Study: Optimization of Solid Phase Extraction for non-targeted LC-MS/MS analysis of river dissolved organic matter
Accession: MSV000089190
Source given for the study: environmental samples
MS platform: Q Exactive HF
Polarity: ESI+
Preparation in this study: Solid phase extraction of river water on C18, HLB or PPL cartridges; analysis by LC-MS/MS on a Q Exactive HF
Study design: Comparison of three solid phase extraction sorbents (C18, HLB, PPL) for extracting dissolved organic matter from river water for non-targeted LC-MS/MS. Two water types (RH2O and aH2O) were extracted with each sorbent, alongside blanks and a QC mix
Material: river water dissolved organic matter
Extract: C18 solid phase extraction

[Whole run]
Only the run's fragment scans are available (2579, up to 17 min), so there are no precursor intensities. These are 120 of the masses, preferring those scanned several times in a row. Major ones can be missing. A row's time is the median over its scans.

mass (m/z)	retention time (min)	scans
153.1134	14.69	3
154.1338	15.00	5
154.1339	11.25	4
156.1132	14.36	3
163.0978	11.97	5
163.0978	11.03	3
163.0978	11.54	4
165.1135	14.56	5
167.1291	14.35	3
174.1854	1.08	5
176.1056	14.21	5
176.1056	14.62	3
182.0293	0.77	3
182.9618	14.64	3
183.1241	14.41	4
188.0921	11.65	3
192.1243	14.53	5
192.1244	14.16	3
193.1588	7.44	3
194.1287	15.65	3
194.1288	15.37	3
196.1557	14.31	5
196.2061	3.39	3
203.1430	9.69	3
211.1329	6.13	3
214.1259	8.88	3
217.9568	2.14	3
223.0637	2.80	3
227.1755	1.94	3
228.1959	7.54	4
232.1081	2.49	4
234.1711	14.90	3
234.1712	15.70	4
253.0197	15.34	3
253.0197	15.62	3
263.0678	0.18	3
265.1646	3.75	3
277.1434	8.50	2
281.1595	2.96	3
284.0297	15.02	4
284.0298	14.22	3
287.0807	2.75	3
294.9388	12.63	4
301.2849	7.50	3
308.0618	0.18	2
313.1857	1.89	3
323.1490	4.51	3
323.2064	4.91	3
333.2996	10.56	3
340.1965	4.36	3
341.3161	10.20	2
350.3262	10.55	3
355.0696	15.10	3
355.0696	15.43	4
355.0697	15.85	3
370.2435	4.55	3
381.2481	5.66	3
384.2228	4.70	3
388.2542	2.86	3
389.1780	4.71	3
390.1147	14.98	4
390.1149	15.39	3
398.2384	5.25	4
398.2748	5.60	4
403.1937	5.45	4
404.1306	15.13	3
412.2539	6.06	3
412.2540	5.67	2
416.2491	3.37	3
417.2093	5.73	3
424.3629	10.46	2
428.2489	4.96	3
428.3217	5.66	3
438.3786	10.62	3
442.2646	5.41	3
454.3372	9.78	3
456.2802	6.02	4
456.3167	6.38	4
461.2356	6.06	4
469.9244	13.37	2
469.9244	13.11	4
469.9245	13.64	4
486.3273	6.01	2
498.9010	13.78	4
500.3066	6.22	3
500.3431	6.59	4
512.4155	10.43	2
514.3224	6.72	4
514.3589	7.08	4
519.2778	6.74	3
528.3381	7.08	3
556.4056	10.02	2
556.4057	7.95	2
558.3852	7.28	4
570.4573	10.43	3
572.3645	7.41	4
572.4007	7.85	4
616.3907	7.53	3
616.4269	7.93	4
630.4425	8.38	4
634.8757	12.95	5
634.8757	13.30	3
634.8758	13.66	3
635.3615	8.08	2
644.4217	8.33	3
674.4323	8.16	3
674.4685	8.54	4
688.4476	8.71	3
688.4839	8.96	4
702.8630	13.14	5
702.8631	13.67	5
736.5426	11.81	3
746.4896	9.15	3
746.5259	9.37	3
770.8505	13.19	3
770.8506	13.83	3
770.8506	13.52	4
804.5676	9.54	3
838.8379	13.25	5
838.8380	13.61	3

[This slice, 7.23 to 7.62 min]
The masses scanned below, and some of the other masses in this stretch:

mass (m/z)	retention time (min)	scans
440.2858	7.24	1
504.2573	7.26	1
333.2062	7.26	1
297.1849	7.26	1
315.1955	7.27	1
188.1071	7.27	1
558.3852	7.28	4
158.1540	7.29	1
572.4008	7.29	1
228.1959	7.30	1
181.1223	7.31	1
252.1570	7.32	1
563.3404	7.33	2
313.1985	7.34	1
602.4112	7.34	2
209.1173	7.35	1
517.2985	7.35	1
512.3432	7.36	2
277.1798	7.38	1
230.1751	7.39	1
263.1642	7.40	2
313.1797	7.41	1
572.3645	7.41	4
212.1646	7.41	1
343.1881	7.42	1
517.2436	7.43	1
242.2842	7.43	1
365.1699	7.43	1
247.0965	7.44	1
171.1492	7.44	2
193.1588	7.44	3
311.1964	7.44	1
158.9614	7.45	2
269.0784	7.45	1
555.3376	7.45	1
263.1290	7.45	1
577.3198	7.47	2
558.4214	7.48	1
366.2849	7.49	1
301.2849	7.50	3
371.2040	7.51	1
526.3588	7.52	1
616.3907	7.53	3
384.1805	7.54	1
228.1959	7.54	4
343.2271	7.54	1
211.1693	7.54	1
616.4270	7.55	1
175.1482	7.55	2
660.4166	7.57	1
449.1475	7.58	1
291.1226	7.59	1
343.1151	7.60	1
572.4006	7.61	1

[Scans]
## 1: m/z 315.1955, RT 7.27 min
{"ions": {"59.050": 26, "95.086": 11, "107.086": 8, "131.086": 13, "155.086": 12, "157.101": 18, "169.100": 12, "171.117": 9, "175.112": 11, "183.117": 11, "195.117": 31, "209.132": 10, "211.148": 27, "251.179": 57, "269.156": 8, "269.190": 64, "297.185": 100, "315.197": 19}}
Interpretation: The ion is C20H27O3+. Class: Prenol lipids.
Peak assignments:
  315.197 C20H27O3+ (precursor)
  297.185 C20H25O2+ (loss of H2O)
  269.190 C19H25O+ (loss of CH2O2)
  251.179 C19H23+ (loss of CH2O2 + H2O)
  211.148 C16H19+
  209.132 C16H17+
  195.117 C15H15+
  183.117 C14H15+
  175.112 C12H15O+
  171.117 C13H15+
  169.100 C13H13+
  157.101 C12H13+
  155.086 C12H11+
  131.086 C10H11+
  107.086 C8H11+
  95.086 C7H11+
  59.050 C3H7O+

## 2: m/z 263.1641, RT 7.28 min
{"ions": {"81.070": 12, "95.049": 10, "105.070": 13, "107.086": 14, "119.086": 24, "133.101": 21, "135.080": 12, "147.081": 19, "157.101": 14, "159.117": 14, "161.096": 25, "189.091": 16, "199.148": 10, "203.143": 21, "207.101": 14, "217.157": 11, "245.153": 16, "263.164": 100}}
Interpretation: Level 3: related to the [M+H-H2O]+ ion of Walleminone, C=C1CC(O)C(O)C(C)C(=O)CC2C1CC2(C)C, with +CO (+27.9949 Da). Ion formula C16H23O3+. Treat the relationship as a lead only.
Peak assignments:
  263.164 C16H23O3+ (precursor)
  245.153 C16H21O2+ (loss of H2O)
  207.101 C12H15O3+ (loss of C4H8)
  203.143 C14H19O+ (loss of C2H4O2)
  199.148 C15H19+ (loss of CH2O2 + H2O)
  189.091 C12H13O2+ (loss of C4H10O)
  161.096 C11H13O+
  159.117 C12H15+
  157.101 C12H13+
  147.081 C10H11O+
  135.080 C9H11O+
  133.101 C10H13+
  119.086 C9H11+
  107.086 C8H11+
  105.070 C8H9+
  95.049 C6H7O+
  81.070 C6H9+

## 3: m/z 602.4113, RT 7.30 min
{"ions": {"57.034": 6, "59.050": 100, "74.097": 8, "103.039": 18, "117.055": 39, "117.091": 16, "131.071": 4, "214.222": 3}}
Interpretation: Likely formula C28H56O12 ([M+NH4]+, ion C28H60NO12+).
Ranked candidates for C28H56O12 [M+NH4]+:
  CCCCOCCOCCOCCOCCOCCOCCOCCOCCOCCOCC(=O)OC(C)(C)C (6%)
  CCCCCCCOCCOCCOCCOCCOCCOCCOCCOCCOCCOCC(=O)OC (5%)
  none of these (89%)
Peak assignments:
  117.091 C6H13O2+
  117.055 C5H9O3+
  103.039 C4H7O3+
  59.050 C3H7O+
  57.034 C3H5O+

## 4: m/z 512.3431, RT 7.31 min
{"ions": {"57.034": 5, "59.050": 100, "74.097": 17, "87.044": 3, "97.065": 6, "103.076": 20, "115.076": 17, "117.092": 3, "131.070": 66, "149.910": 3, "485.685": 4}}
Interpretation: Best ion formula, uncertain: C24H50NO10+.
Peak assignments:
  131.070 C6H11O3+
  115.076 C6H11O2+
  103.076 C5H11O2+
  97.065 C6H9O+
  59.050 C3H7O+
  57.034 C3H5O+

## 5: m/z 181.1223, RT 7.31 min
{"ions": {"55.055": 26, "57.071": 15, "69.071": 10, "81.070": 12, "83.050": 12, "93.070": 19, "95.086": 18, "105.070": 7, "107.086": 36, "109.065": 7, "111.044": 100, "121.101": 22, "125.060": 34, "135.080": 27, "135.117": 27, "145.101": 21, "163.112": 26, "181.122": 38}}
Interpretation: Likely formula C11H16O2 ([M+H]+, ion C11H17O2+).
Peak assignments:
  181.122 C11H17O2+ (precursor)
  163.112 C11H15O+ (loss of H2O)
  145.101 C11H13+ (loss of 2 H2O)
  135.117 C10H15+ (loss of CH2O2)
  135.080 C9H11O+ (loss of C2H6O)
  125.060 C7H9O2+ (loss of C4H8)
  121.101 C9H13+ (loss of C2H4O2)
  111.044 C6H7O2+ (loss of C5H10)
  109.065 C7H9O+ (loss of C4H8O)
  107.086 C8H11+ (loss of C3H6O2)
  105.070 C8H9+ (loss of C3H8O2)
  95.086 C7H11+ (loss of C4H6O2)
  93.070 C7H9+ (loss of C4H8O2)
  83.050 C5H7O+ (loss of C6H10O)
  81.070 C6H9+
  69.071 C5H9+
  57.071 C4H9+
  55.055 C4H7+

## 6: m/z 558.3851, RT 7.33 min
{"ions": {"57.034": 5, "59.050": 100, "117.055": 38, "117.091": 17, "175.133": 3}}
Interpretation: Likely formula C26H52O11 ([M+NH4]+, ion C26H56NO11+).
Ranked candidates for C26H52O11 [M+NH4]+:
  CC(O)COC(C)COC(C)COC(C)COC(C)COC(C)COC(C)COC(C)COCC(=O)O (in silico) (11%)
  CC(CO)OCC(C)OCC(C)OCC(C)OCC(C)OCC(C)OCC(C)OCC(C)OCC(=O)O (in silico) (3%)
  none of these (86%)
Peak assignments:
  117.091 C6H13O2+
  117.055 C5H9O3+
  59.050 C3H7O+
  57.034 C3H5O+

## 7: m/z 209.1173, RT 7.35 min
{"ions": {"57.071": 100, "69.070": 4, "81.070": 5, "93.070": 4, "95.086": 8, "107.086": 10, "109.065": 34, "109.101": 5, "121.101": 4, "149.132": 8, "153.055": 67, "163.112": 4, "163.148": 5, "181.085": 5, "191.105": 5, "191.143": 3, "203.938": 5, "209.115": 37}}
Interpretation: Likely formula C12H16O3 ([M+H]+, ion C12H17O3+).
Peak assignments:
  209.115 C12H17O3+ (precursor)
  153.055 C8H9O3+ (loss of C4H8)
  109.101 C8H13+
  109.065 C7H9O+
  107.086 C8H11+
  95.086 C7H11+
  81.070 C6H9+
  57.071 C4H9+

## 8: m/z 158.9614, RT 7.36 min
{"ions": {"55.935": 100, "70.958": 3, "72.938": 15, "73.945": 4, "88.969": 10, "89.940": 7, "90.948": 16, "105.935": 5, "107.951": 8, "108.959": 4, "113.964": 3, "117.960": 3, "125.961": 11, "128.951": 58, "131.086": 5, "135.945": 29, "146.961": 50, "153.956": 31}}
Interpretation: Likely salt cluster ion.

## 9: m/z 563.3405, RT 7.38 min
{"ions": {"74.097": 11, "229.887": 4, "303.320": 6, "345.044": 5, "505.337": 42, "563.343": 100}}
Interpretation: Appears at about the same time as scan 6, and the two masses fit one molecule, C26H52O11, as [M+NH4]+ there and [M+Na]+ here. So this ion is probably C26H52NaO11+.

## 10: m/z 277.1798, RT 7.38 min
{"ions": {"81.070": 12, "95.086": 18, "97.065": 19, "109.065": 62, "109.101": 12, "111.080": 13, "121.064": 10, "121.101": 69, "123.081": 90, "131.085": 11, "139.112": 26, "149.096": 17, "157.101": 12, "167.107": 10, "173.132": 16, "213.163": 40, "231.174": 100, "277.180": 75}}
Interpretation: The ion is C17H25O3+.
Ranked candidates for C17H24O3 [M+H]+:
  13-Keto-8(14)-Podocarpen-18-oic acid, CC1(C(=O)O)CCCC2(C)C3CCC(=O)C=C3CCC12 (43%)
  none of these (57%)
Peak assignments:
  277.180 C17H25O3+ (precursor)
  231.174 C16H23O+ (loss of CH2O2)
  213.163 C16H21+ (loss of CH2O2 + H2O)
  173.132 C13H17+
  167.107 C10H15O2+
  157.101 C12H13+
  149.096 C10H13O+
  139.112 C9H15O+
  131.085 C10H11+
  123.081 C8H11O+
  121.101 C9H13+
  121.064 C8H9O+
  111.080 C7H11O+
  109.101 C8H13+
  109.065 C7H9O+
  97.065 C6H9O+
  95.086 C7H11+
  81.070 C6H9+

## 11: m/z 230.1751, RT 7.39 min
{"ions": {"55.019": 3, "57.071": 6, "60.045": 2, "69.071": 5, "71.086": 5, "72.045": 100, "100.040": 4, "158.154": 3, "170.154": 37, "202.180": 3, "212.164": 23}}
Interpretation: Likely formula C12H23NO3 ([M+H]+, ion C12H24NO3+).
Peak assignments:
  212.164 C12H22NO2+ (loss of H2O)
  170.154 C10H20NO+ (loss of C2H4O2)
  100.040 C4H6NO2+
  72.045 C3H6NO+
  71.086 C5H11+
  69.071 C5H9+
  57.071 C4H9+

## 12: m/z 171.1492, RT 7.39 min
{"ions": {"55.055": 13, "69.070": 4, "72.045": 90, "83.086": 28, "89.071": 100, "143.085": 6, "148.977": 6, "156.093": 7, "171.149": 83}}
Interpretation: Likely formula C9H18N2O ([M+H]+, ion C9H19N2O+).
Ranked candidates for C9H18N2O [M+H]+:
  3-Cyclohexyl-1,1-dimethylurea, CN(C)C(=O)NC1CCCCC1 (24%)
  none of these (76%)
Peak assignments:
  171.149 C9H19N2O+ (precursor)
  89.071 C3H9N2O+ (loss of C6H10)
  83.086 C6H11+ (loss of C3H8N2O)
  72.045 C3H6NO+ (loss of C6H13N)
  69.070 C5H9+
  55.055 C4H7+

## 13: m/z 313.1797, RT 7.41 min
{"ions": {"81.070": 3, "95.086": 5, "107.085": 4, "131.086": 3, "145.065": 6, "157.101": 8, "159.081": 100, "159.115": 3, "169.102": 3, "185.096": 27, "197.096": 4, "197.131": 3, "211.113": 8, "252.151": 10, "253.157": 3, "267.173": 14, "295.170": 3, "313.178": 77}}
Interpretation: The ion is C20H25O3+.
Peak assignments:
  313.178 C20H25O3+ (precursor)
  211.113 C15H15O+
  197.096 C14H13O+
  185.096 C13H13O+
  159.081 C11H11O+
  157.101 C12H13+
  145.065 C10H9O+
  95.086 C7H11+

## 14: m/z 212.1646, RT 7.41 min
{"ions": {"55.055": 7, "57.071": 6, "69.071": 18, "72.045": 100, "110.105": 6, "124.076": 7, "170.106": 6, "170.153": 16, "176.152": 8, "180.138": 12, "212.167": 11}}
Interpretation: Elutes with scan 11, and the two masses fit one molecule, C12H23NO3, as [M+H]+ there and [M+H-H2O]+ here. So this ion is probably C12H22NO2+.
Ranked candidates for C12H21NO2 [M+H]+:
  C=CC(=O)NC(=O)CCCCCCCC (in silico) (16%)
  none of these (84%)
Peak assignments:
  212.167 C12H22NO2+ (precursor)
  180.138 C11H18NO+ (loss of CH4O)
  170.153 C10H20NO+ (loss of C2H2O)
  124.076 C7H10NO+ (loss of C5H12O)
  72.045 C3H6NO+
  69.071 C5H9+
  57.071 C4H9+
  55.055 C4H7+

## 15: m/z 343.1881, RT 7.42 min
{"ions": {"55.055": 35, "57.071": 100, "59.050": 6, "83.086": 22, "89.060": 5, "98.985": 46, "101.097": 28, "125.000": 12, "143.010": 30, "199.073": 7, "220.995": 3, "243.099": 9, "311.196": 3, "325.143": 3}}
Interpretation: Likely formula C14H31O7P ([M+H]+, ion C14H32O7P+). Class: Organic phosphoric acids and derivatives.
Peak assignments:
  243.099 C8H20O6P+
  199.073 C6H16O5P+
  143.010 C2H8O5P+
  125.000 C2H6O4P+
  101.097 C6H13O+
  98.985 H4O4P+
  89.060 C4H9O2+
  83.086 C6H11+
  59.050 C3H7O+
  57.071 C4H9+
  55.055 C4H7+

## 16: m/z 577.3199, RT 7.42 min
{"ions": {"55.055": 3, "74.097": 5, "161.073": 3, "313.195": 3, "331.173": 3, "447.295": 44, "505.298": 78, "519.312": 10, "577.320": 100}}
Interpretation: Likely formula C26H50O12 ([M+Na]+, ion C26H50NaO12+).
Ranked candidates for C26H50O12 [M+Na]+:
  CCCCCCC(=O)OCCOCCOCCOCCOCCOCCOCCOCCOCCC(=O)O (10%)
  CCCCCCCC(=O)OCCOCCOCCOCCOCCOCCOCCOCCOCC(=O)O (3%)
  none of these (87%)
Peak assignments:
  577.320 C26H50NaO12+ (precursor)
  505.298 C23H46NaO10+ (loss of C3H4O2)
  447.295 C23H43O8+
  331.173 C14H28NaO7+

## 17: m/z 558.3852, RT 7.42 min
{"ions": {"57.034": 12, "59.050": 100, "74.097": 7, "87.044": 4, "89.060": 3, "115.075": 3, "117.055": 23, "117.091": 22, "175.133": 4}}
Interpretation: Likely formula C26H52O11 ([M+NH4]+, ion C26H56NO11+).
Ranked candidates for C26H52O11 [M+NH4]+:
  CC(O)COC(C)COC(C)COC(C)COC(C)COC(C)COC(C)COC(C)COCC(=O)O (in silico) (11%)
  CC(CO)OCC(C)OCC(C)OCC(C)OCC(C)OCC(C)OCC(C)OCC(C)OCC(=O)O (in silico) (3%)
  none of these (86%)
Peak assignments:
  175.133 C9H19O3+
  117.091 C6H13O2+
  117.055 C5H9O3+
  87.044 C4H7O2+
  59.050 C3H7O+
  57.034 C3H5O+

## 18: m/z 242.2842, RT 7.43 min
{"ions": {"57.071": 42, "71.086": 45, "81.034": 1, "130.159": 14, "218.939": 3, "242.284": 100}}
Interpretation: The ion is C16H36N+.
Peak assignments:
  242.284 C16H36N+ (precursor)
  130.159 C8H20N+
  71.086 C5H11+
  57.071 C4H9+

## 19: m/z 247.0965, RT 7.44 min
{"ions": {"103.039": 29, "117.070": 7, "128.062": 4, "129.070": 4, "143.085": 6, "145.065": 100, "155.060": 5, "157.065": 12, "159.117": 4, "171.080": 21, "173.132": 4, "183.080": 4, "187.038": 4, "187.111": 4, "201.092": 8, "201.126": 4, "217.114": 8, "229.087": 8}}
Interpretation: Likely formula C14H14O4 ([M+H]+, ion C14H15O4+).
Ranked candidates for C14H14O4 [M+H]+:
  2-(2-naphthalen-2-yloxyethoxy)acetic acid, O=C(O)COCCOc1ccc2ccccc2c1 (29%)
  O=C(CO)OCCOc1ccc2ccccc2c1 (in silico) (4%)
  none of these (67%)
Peak assignments:
  229.087 C14H13O3+ (loss of H2O)
  201.092 C13H13O2+ (loss of CH2O2)
  187.038 C11H7O3+ (loss of C3H8O)
  171.080 C12H11O+ (loss of C2H4O3)
  157.065 C11H9O+ (loss of C3H6O3)
  145.065 C10H9O+
  143.085 C11H11+
  129.070 C10H9+
  117.070 C9H9+
  103.039 C4H7O3+

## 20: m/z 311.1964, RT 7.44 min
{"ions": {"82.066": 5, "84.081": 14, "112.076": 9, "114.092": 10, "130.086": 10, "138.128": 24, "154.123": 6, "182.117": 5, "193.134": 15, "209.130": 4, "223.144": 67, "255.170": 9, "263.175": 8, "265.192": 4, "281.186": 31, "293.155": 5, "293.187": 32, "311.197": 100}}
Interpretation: Likely formula C16H26N2O4 ([M+H]+, ion C16H27N2O4+).
Ranked candidates for C16H26N2O4 [M+H]+:
  CC(C)CC1C(=O)N2CCCC2C2(O)OC(C(C)C)C(=O)N12 (32%)
  CC(C)(O)C1COC(C2(C3=NC(C(C)(C)O)CO3)CCC2)=N1 (4%)
  CCCC(C)C1(CC)C(=O)N(CC2CO2)C(=O)N1CC1CO1 (3%)
  none of these (61%)
Peak assignments:
  311.197 C16H27N2O4+ (precursor)
  293.187 C16H25N2O3+ (loss of H2O)
  281.186 C15H25N2O3+ (loss of CH2O)
  265.192 C15H25N2O2+ (loss of CH2O2)
  263.175 C15H23N2O2+ (loss of CH4O2)
  255.170 C13H23N2O3+ (loss of C3H4O)
  223.144 C12H19N2O2+ (loss of C4H8O2)
  193.134 C11H17N2O+
  182.117 C10H16NO2+
  154.123 C9H16NO+
  138.128 C9H16N+
  130.086 C6H12NO2+
  114.092 C6H12NO+
  112.076 C6H10NO+
  84.081 C5H10N+
  82.066 C5H8N+

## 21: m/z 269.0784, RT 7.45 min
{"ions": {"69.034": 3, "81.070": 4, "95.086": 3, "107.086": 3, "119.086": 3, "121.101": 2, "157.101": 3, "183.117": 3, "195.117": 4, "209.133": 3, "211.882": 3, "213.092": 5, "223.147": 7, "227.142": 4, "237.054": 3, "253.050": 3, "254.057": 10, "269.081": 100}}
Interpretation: Elutes with scan 19, and the two masses fit one molecule, C14H14O4, as [M+H]+ there and [M+Na]+ here. Going by this scan only: Low-mass fragments fit 157.101 C12H13+, 119.086 C9H11+, 107.086 C8H11+, 95.086 C7H11+, 81.070 C6H9+, 69.034 C4H5O+.

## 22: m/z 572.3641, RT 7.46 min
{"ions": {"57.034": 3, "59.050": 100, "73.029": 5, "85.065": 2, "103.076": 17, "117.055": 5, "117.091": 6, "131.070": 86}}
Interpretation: Appears at about the same time as scan 16, and the two masses fit one molecule, C26H50O12, as [M+Na]+ there and [M+NH4]+ here. The ion is then C26H54NO12+.
Peak assignments:
  131.070 C6H11O3+
  117.091 C6H13O2+
  117.055 C5H9O3+
  103.076 C5H11O2+
  73.029 C3H5O2+
  59.050 C3H7O+

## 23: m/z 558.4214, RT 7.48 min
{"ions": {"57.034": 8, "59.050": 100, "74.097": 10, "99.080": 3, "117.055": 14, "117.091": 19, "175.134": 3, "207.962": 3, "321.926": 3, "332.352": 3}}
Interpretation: Likely PPG (9), CC(O)COC(C)COC(C)COC(C)COC(C)COC(C)COC(C)COC(C)COC(C)CO (C27H56O10, [M+NH4]+).
Ranked candidates for C27H56O10 [M+NH4]+:
  PPG (9), CC(O)COC(C)COC(C)COC(C)COC(C)COC(C)COC(C)COC(C)COC(C)CO (84%)
  none of these (16%)
Peak assignments:
  117.091 C6H13O2+
  117.055 C5H9O3+
  59.050 C3H7O+
  57.034 C3H5O+

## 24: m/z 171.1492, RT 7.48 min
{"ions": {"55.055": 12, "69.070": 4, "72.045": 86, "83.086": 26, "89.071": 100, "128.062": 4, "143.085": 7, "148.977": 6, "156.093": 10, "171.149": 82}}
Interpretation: Likely formula C9H18N2O ([M+H]+, ion C9H19N2O+).
Ranked candidates for C9H18N2O [M+H]+:
  3-Cyclohexyl-1,1-dimethylurea, CN(C)C(=O)NC1CCCCC1 (24%)
  none of these (76%)
Peak assignments:
  171.149 C9H19N2O+ (precursor)
  89.071 C3H9N2O+ (loss of C6H10)
  83.086 C6H11+ (loss of C3H8N2O)
  72.045 C3H6NO+ (loss of C6H13N)
  55.055 C4H7+

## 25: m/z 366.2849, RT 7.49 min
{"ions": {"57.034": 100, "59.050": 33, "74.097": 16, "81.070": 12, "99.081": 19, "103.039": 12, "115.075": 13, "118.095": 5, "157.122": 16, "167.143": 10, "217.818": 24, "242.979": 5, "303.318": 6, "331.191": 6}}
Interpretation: Likely formula C18H36O6 ([M+NH4]+, ion C18H40NO6+).
Ranked candidates for C18H36O6 [M+NH4]+:
  C=CCOCC(C)OCC(C)OCC(C)OCC(C)OCC(C)O (38%)
  C=CCOC(C)COC(C)COC(C)COC(C)COC(C)CO (17%)
  CC1COC(C)COC(C)COC(C)COC(C)COC(C)CO1 (16%)
  none of these (29%)
Peak assignments:
  167.143 C11H19O+
  157.122 C9H17O2+
  115.075 C6H11O2+
  103.039 C4H7O3+
  99.081 C6H11O+
  81.070 C6H9+
  59.050 C3H7O+
  57.034 C3H5O+

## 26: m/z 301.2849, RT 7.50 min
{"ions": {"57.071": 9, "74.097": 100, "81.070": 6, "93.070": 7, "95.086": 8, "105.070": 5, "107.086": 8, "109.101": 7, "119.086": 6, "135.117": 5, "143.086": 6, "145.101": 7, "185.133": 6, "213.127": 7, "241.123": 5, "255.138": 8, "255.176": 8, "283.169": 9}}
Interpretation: Best ion formula, uncertain: C17H37N2O2+. This scan alone may not settle the call.
Peak assignments:
  145.101 C11H13+
  135.117 C10H15+
  119.086 C9H11+
  109.101 C8H13+
  107.086 C8H11+
  105.070 C8H9+
  95.086 C7H11+
  93.070 C7H9+
  81.070 C6H9+
  74.097 C4H12N+
  57.071 C4H9+

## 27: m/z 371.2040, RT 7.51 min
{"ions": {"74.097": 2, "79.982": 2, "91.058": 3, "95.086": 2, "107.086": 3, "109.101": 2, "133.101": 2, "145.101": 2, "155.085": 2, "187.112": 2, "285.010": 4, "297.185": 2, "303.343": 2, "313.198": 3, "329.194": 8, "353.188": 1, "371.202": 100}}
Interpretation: Precursor loses C2H2O to 329.194. Low-mass fragments fit 145.101 C11H13+, 133.101 C10H13+, 109.101 C8H13+, 107.086 C8H11+, 74.097 C4H12N+.

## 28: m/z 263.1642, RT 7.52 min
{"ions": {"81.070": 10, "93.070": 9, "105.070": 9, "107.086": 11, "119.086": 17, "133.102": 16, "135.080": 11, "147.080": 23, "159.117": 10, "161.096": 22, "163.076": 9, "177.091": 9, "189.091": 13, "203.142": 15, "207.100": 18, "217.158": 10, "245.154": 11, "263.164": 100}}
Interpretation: The ion is C16H23O3+.
Peak assignments:
  263.164 C16H23O3+ (precursor)
  245.154 C16H21O2+ (loss of H2O)
  217.158 C15H21O+ (loss of CH2O2)
  203.142 C14H19O+ (loss of C2H4O2)
  189.091 C12H13O2+ (loss of C4H10O)
  177.091 C11H13O2+ (loss of C5H10O)
  163.076 C10H11O2+
  161.096 C11H13O+
  159.117 C12H15+
  147.080 C10H11O+
  135.080 C9H11O+
  133.102 C10H13+
  119.086 C9H11+
  107.086 C8H11+
  105.070 C8H9+
  93.070 C7H9+
  81.070 C6H9+

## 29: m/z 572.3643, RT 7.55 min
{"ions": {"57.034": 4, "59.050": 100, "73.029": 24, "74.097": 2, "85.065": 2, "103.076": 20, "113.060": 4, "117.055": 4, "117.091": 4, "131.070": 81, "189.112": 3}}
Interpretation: Comes out with scan 16, and the two masses fit one molecule, C26H50O12, as [M+Na]+ there and [M+NH4]+ here. That would make the ion C26H54NO12+.
Peak assignments:
  131.070 C6H11O3+
  117.091 C6H13O2+
  117.055 C5H9O3+
  103.076 C5H11O2+
  73.029 C3H5O2+
  59.050 C3H7O+

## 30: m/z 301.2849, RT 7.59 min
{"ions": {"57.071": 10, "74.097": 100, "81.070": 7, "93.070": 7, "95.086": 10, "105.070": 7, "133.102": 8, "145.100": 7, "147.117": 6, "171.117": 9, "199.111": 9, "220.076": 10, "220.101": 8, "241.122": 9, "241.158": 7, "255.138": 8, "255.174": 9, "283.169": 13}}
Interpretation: Best ion formula, uncertain: C17H37N2O2+.
Peak assignments:
  147.117 C11H15+
  145.100 C11H13+
  133.102 C10H13+
  105.070 C8H9+
  95.086 C7H11+
  93.070 C7H9+
  81.070 C6H9+
  74.097 C4H12N+
  57.071 C4H9+

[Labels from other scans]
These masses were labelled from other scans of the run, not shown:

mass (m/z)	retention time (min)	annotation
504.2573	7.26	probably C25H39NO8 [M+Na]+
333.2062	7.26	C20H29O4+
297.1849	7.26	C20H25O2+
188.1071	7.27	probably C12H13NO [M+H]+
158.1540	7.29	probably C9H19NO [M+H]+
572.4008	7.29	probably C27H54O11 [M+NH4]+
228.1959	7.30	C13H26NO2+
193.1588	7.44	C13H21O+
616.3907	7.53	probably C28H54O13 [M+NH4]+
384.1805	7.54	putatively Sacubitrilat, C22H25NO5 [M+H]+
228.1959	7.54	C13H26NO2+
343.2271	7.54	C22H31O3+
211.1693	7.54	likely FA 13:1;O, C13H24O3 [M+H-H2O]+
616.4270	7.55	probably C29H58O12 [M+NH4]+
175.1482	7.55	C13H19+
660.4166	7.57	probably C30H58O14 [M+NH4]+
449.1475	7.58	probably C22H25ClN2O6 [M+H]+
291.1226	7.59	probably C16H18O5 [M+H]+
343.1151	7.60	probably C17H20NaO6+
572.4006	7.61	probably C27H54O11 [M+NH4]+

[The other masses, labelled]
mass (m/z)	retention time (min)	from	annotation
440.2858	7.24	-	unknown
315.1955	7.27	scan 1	C20H27O3+
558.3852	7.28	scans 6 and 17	probably C26H52O11 [M+NH4]+
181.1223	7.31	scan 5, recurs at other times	probably C11H16O2 [M+H]+ (perhaps background, or a peak's tail)
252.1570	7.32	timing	probably [M+Na]+ of the molecule that gives 230.1751 (C12H23NO3)
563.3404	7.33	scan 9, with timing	probably [M+Na]+ of the molecule that gives 558.3852 (C26H52O11)
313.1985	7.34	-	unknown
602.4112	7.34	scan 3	probably C28H56O12 [M+NH4]+
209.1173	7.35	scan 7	probably C12H16O3 [M+H]+
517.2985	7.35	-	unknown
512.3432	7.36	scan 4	tentatively C24H50NO10+
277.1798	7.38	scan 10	C17H25O3+
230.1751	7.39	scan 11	probably C12H23NO3 [M+H]+
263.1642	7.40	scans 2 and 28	C16H23O3+
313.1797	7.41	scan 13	C20H25O3+
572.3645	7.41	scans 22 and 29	probably C26H50O12 [M+NH4]+
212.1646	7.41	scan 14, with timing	probably [M+H-H2O]+ of the molecule that gives 230.1751 (C12H23NO3)
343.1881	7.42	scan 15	probably C14H31O7P [M+H]+
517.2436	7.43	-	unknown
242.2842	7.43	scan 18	C16H36N+
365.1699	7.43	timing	probably [M+Na]+ of the molecule that gives 343.1881 (C14H31O7P)
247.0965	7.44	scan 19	probably C14H14O4 [M+H]+
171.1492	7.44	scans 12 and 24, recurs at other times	probably C9H18N2O [M+H]+ (perhaps background, or a peak's tail)
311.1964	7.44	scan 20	probably C16H26N2O4 [M+H]+
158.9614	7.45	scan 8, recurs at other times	probably a salt cluster ion (perhaps background, or a peak's tail)
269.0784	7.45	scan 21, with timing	probably [M+Na]+ of the molecule that gives 247.0965 (C14H14O4)
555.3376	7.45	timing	probably [M+H]+ of the molecule that gives 572.3645 (C26H50O12)
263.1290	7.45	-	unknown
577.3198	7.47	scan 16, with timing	probably [M+Na]+ of the molecule that gives 572.3645 (C26H50O12)
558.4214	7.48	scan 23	likely PPG (9), C27H56O10 [M+NH4]+, usually a lab contaminant
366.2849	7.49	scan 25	probably C18H36O6 [M+NH4]+
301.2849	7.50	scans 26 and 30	tentatively C17H37N2O2+
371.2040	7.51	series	likely an ethoxylated polymer, in a series with steps of C2H4O
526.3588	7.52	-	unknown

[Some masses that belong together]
- At 7.28 min, 2 masses probably come from one molecule, C26H52O11: 558.3852 [M+NH4]+ and 563.3404 [M+Na]+.
- At 7.39 min, 3 masses probably come from one molecule, C12H23NO3: 230.1751 [M+H]+, 252.1570 [M+Na]+ and 212.1646 [M+H-H2O]+.
- At 7.41 min, 3 masses probably come from one molecule, C26H50O12: 572.3645 [M+NH4]+, 555.3376 [M+H]+ and 577.3198 [M+Na]+.
- At 7.42 min, 2 masses probably come from one molecule, C14H31O7P: 343.1881 [M+H]+ and 365.1699 [M+Na]+.
- At 7.44 min, 2 masses probably come from one molecule, C14H14O4: 247.0965 [M+H]+ and 269.0784 [M+Na]+.